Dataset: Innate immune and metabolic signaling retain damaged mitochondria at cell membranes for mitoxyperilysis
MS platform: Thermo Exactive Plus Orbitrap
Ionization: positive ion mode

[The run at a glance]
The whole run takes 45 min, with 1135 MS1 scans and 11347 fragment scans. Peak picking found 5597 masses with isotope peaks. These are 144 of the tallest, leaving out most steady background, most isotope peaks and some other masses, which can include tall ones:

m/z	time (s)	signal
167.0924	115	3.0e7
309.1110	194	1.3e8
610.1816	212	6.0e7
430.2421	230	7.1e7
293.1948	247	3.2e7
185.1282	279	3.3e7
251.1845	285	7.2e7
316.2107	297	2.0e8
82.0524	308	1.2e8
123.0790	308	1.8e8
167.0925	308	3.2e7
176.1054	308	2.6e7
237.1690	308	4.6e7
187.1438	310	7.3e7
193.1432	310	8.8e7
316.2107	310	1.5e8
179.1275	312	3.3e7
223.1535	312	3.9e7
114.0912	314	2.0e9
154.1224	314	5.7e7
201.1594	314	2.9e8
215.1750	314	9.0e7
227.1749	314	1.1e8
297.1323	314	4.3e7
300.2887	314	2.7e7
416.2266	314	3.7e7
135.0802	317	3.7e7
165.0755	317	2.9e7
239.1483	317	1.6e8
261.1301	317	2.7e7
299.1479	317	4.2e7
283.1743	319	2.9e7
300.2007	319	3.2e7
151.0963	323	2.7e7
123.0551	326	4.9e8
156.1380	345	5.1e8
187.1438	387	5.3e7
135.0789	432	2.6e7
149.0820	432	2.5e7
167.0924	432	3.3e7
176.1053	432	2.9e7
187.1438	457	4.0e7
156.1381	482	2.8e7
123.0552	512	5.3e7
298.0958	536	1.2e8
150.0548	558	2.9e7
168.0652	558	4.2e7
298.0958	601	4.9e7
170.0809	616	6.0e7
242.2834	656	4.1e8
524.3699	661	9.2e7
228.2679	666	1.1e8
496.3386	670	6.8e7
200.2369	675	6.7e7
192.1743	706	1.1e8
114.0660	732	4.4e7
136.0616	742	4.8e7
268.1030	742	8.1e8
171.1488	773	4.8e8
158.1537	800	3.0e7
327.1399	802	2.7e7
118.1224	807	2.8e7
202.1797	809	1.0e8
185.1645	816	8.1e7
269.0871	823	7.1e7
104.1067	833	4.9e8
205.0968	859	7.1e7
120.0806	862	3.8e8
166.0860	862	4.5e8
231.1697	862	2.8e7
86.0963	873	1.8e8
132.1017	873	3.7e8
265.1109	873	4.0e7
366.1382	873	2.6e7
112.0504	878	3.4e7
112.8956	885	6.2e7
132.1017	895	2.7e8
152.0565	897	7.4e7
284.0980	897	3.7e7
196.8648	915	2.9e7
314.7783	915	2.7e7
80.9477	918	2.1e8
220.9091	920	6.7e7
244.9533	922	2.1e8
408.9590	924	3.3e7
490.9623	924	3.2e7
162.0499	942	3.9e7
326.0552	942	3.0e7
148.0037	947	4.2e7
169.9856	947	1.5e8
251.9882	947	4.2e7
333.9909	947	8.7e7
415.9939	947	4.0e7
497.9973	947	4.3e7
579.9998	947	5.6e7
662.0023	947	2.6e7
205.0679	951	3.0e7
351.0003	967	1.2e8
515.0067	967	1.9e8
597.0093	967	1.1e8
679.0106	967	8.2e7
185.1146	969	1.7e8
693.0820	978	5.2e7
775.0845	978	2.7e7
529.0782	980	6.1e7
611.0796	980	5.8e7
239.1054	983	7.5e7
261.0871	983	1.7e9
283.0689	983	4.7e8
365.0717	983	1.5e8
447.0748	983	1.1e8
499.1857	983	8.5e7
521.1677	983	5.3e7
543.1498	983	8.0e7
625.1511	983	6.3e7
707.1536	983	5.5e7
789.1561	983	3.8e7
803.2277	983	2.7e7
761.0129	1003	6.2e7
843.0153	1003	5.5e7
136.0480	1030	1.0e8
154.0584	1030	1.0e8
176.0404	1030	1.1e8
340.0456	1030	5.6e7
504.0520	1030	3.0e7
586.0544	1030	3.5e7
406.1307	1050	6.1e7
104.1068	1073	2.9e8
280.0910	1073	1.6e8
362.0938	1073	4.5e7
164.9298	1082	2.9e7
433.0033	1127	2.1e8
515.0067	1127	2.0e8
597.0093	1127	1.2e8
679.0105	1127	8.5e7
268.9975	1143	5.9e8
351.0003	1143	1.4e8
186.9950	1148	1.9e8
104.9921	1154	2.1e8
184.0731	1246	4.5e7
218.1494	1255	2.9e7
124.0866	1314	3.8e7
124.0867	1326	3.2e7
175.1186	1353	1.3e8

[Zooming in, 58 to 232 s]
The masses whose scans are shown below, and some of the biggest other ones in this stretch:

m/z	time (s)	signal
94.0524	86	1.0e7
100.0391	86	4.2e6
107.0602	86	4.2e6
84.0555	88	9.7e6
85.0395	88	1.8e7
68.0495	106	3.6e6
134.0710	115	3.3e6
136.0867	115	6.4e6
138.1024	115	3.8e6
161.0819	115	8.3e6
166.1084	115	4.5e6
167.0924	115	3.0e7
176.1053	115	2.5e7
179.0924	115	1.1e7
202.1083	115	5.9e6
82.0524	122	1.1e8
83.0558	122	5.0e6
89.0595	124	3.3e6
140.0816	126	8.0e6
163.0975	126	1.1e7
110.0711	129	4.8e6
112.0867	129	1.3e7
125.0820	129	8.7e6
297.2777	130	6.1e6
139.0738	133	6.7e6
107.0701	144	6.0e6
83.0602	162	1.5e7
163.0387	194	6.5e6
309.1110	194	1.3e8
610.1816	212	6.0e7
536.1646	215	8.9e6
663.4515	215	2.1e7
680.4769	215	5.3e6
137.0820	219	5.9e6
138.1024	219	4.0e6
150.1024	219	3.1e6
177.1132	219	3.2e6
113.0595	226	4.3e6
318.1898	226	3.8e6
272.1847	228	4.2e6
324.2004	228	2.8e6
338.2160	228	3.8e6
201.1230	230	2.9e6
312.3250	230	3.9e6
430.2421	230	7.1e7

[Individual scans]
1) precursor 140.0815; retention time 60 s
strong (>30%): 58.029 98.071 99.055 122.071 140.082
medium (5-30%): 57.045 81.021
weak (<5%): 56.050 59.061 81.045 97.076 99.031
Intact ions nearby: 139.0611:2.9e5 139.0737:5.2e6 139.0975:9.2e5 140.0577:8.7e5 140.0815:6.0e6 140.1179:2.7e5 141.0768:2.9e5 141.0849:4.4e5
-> Ion formula C6H10N3O+; adduct and structure open. Confidence 1.00.
Peak formulas, by exact mass:
  140.082: C6H10N3O+ precursor
  122.071: C6H8N3+
  99.055: C4H7N2O+
  98.071: C4H8N3+
  81.021: C4H3NO+•
  58.029: C2H4NO+
  57.045: C2H5N2+

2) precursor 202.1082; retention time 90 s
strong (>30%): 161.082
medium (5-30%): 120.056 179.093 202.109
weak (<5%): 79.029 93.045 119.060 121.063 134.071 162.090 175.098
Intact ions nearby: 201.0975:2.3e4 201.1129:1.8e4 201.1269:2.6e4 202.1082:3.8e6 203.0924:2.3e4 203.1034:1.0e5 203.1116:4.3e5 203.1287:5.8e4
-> Ion formula C10H12N5+; adduct and structure open. Confidence 0.99.
Peak formulas, by exact mass:
  202.109: C10H12N5+ precursor
  161.082: C8H9N4+
  120.056: C6H6N3+

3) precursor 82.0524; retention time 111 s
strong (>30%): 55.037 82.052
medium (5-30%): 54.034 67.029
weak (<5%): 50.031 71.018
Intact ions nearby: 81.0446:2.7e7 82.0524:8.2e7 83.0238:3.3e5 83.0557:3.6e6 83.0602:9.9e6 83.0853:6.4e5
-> Fragments with one fitting formula: 67.029 C3H3N2+, 54.034 C3H4N+. Formula: undetermined. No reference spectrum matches.

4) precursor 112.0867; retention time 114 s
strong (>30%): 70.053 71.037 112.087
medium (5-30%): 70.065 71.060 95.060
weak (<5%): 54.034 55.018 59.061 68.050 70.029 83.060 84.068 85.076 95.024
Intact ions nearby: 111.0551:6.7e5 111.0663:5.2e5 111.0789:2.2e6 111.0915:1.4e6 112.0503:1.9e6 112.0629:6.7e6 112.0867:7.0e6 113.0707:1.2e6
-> C5H10N3+; most likely C5H9N3 as [M+H]+. No structure assigned. Confidence 0.82. The spectrum may be mixed.
Peak formulas, by exact mass:
  112.087: C5H10N3+ precursor
  95.060: C5H7N2+
  85.076: C4H9N2+
  71.060: C3H7N2+
  70.065: C4H8N+
  68.050: C4H6N+
  59.061: C2H7N2+

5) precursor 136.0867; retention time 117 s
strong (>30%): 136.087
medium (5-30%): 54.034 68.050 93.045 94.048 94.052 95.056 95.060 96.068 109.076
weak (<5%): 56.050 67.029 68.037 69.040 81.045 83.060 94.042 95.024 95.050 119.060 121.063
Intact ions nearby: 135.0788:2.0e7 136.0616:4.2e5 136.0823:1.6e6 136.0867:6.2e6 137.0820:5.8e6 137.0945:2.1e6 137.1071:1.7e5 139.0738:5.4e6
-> Ion formula C7H10N3+; adduct and structure open. Confidence 1.00.
Peak formulas, by exact mass:
  136.087: C7H10N3+ precursor
  119.060: C7H7N2+
  109.076: C6H9N2+
  95.060: C5H7N2+
  94.052: C5H6N2+•
  93.045: C5H5N2+
  83.060: C4H7N2+
  81.045: C4H5N2+
  68.050: C4H6N+
  54.034: C3H4N+

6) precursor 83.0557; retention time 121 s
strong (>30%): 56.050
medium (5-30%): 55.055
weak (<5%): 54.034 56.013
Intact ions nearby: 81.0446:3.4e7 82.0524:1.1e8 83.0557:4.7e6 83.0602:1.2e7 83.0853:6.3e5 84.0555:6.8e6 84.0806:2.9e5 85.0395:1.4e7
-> Formula: undetermined. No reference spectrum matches. The spectrum may be mixed.

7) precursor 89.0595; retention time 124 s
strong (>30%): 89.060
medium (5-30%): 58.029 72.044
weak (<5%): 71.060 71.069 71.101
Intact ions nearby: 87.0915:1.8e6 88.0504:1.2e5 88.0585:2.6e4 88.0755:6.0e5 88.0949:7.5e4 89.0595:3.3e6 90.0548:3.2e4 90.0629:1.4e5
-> Best ion formula, uncertain: C4H9O2+. Another ion of the same compound would help confirm this.

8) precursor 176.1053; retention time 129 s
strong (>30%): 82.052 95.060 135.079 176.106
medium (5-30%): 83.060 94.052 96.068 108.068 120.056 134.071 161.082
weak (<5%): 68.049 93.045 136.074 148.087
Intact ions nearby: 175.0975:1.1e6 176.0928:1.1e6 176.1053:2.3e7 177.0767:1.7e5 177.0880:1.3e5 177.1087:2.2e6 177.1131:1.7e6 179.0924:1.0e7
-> Fragments with one fitting formula: 161.082 C8H9N4+, 134.071 C7H8N3+, 120.056 C6H6N3+. Formula: undetermined. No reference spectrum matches.

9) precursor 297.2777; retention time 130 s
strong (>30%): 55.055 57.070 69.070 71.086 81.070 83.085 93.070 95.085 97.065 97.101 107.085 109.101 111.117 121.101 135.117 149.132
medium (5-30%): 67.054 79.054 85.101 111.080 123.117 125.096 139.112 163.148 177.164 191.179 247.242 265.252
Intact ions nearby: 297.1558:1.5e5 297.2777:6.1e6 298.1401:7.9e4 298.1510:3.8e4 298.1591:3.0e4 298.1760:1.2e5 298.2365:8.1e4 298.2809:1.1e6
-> Tentatively the lipid FA 18:1 methyl ester (C19H36O2, [M+H]+). Confidence 0.65.
Peak formulas, by exact mass:
  265.252: C18H33O+
  247.242: C18H31+
  163.148: C12H19+
  149.132: C11H17+
  139.112: C9H15O+
  135.117: C10H15+
  125.096: C8H13O+
  123.117: C9H15+
  121.101: C9H13+
  111.117: C8H15+
  111.080: C7H11O+
  109.101: C8H13+
  107.085: C8H11+
  97.101: C7H13+
  97.065: C6H9O+
  95.085: C7H11+
  93.070: C7H9+
  85.101: C6H13+
  83.085: C6H11+
  81.070: C6H9+
  79.054: C6H7+
  71.086: C5H11+
  69.070: C5H9+
  67.054: C5H7+
  57.070: C4H9+
  55.055: C4H7+

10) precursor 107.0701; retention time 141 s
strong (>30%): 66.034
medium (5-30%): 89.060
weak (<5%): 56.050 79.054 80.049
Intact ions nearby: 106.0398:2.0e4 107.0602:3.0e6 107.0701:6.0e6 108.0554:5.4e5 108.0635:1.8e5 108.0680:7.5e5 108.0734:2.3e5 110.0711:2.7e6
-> Ion formula C4H11O3+; adduct and structure open. Much of the strong signal is not assigned to this ion.

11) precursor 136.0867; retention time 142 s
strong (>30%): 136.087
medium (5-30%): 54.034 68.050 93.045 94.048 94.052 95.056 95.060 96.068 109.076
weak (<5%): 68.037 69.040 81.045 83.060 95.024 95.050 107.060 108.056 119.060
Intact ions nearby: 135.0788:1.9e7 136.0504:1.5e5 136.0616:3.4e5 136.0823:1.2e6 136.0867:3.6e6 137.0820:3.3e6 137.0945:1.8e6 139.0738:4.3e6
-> Ion formula C7H10N3+; adduct and structure open. Confidence 1.00.
Peak formulas, by exact mass:
  136.087: C7H10N3+ precursor
  119.060: C7H7N2+
  109.076: C6H9N2+
  108.056: C5H6N3+
  95.060: C5H7N2+
  94.052: C5H6N2+•
  93.045: C5H5N2+
  83.060: C4H7N2+
  68.050: C4H6N+
  54.034: C3H4N+

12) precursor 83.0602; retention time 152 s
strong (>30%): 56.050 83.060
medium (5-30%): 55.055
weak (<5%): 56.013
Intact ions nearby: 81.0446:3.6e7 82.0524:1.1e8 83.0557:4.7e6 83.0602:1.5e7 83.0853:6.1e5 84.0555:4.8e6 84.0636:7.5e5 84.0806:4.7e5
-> C4H7N2+; most likely C4H6N2 as [M+H]+. No structure assigned. Confidence 0.77.
Possible structures for C4H6N2 [M+H]+ (probability):
  Fomepizole, Cc1cn[nH]c1 0.16
  1-Methylimidazole, Cn1ccnc1 0.09
  4-methylimidazole, Cc1cnc[nH]1 0.07
  not listed 0.68
Peak formulas, by exact mass:
  83.060: C4H7N2+ precursor
  56.050: C3H6N+

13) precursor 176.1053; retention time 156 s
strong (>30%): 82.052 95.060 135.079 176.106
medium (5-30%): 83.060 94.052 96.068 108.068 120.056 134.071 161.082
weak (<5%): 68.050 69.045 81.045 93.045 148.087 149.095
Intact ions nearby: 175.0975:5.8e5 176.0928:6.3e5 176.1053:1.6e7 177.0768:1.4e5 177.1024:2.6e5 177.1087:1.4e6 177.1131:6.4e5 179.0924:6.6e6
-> Fragments with one fitting formula: 161.082 C8H9N4+, 134.071 C7H8N3+, 120.056 C6H6N3+. Formula: undetermined. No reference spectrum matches.

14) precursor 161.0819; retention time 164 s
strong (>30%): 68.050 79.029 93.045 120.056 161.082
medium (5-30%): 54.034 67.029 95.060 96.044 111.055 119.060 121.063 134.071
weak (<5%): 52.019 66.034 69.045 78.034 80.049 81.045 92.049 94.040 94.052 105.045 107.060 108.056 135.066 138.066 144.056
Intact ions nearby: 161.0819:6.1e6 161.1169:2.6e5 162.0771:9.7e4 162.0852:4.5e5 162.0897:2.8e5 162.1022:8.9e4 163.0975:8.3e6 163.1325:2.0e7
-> This mass peaks at the same time as that of scan 2, which has this ion among its fragments, so it may be a piece broken off in the ion source. Without that clue: Ion formula C8H9N4+; adduct and structure open. Confidence 1.00.
Peak formulas, by exact mass:
  161.082: C8H9N4+ precursor
  134.071: C7H8N3+
  121.063: C6H7N3+•
  120.056: C6H6N3+
  119.060: C7H7N2+
  108.056: C5H6N3+
  107.060: C6H7N2+
  95.060: C5H7N2+
  93.045: C5H5N2+
  92.049: C6H6N+
  79.029: C4H3N2+
  69.045: C3H5N2+
  68.050: C4H6N+
  67.029: C3H3N2+
  66.034: C4H4N+
  54.034: C3H4N+

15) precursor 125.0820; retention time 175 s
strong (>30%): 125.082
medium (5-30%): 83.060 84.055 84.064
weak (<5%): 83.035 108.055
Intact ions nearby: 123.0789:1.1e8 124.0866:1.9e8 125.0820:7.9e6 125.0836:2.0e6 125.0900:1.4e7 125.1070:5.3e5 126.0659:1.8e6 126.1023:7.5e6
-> Neutral losses: C3H6 to 83.035. Fragments with one fitting formula: 108.055 C5H6N3+, 84.055 C3H6N3+, 83.060 C4H7N2+. Formula: undetermined. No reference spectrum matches. The spectrum may be mixed.

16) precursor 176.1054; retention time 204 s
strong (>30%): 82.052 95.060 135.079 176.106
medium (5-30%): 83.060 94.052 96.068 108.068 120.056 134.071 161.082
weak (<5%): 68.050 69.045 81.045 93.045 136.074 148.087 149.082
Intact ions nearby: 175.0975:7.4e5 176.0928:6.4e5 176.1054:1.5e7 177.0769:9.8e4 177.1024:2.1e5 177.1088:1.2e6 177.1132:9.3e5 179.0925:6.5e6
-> Fragments with one fitting formula: 161.082 C8H9N4+, 134.071 C7H8N3+, 120.056 C6H6N3+. Formula: undetermined. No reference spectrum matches.

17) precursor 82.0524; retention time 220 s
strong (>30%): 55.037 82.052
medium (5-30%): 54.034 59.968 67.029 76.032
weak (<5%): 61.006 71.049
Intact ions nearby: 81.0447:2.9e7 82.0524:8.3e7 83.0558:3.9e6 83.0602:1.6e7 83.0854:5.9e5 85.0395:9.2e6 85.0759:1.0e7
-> Fragments with one fitting formula: 67.029 C3H3N2+, 54.034 C3H4N+. Formula: undetermined. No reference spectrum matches.

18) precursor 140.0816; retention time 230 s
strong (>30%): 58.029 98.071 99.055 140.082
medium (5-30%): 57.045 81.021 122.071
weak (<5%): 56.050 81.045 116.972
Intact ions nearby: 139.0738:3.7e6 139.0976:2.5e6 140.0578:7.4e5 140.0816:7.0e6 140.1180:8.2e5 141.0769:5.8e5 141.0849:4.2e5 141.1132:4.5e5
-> Ion formula C6H10N3O+; adduct and structure open. Confidence 1.00.
Peak formulas, by exact mass:
  140.082: C6H10N3O+ precursor
  122.071: C6H8N3+
  99.055: C4H7N2O+
  98.071: C4H8N3+
  81.021: C4H3NO+•
  58.029: C2H4NO+
  57.045: C2H5N2+

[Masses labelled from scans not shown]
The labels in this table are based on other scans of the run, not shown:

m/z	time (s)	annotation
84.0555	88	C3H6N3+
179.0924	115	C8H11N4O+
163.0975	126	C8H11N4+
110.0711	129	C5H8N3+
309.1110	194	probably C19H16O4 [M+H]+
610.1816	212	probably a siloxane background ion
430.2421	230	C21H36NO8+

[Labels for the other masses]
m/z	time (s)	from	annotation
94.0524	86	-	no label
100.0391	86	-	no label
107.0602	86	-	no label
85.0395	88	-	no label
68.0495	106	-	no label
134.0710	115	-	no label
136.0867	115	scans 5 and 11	C7H10N3+
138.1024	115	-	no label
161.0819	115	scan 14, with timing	C8H9N4+, probably an in-source fragment of the molecule that gives 202.1083 (C10H12N5+)
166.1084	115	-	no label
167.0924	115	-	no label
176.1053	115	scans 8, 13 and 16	no label
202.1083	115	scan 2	C10H12N5+
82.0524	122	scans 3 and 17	no label
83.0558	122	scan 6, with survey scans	probably an isotope peak of 82.0524
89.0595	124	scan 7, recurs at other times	tentatively C4H9O2+ (perhaps background, or a peak's tail)
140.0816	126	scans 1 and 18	C6H10N3O+
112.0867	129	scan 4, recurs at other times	probably C5H9N3 [M+H]+ (the spectrum may be mixed) (perhaps background, or a peak's tail)
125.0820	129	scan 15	no label
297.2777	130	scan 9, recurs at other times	tentatively FA 18:1 methyl ester, C19H36O2 [M+H]+ (perhaps background, or a peak's tail)
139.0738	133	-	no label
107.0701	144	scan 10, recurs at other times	probably C4H11O3+ (the spectrum may be mixed) (perhaps background, or a peak's tail)
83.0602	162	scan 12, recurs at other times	probably C4H6N2 [M+H]+ (perhaps background, or a peak's tail)
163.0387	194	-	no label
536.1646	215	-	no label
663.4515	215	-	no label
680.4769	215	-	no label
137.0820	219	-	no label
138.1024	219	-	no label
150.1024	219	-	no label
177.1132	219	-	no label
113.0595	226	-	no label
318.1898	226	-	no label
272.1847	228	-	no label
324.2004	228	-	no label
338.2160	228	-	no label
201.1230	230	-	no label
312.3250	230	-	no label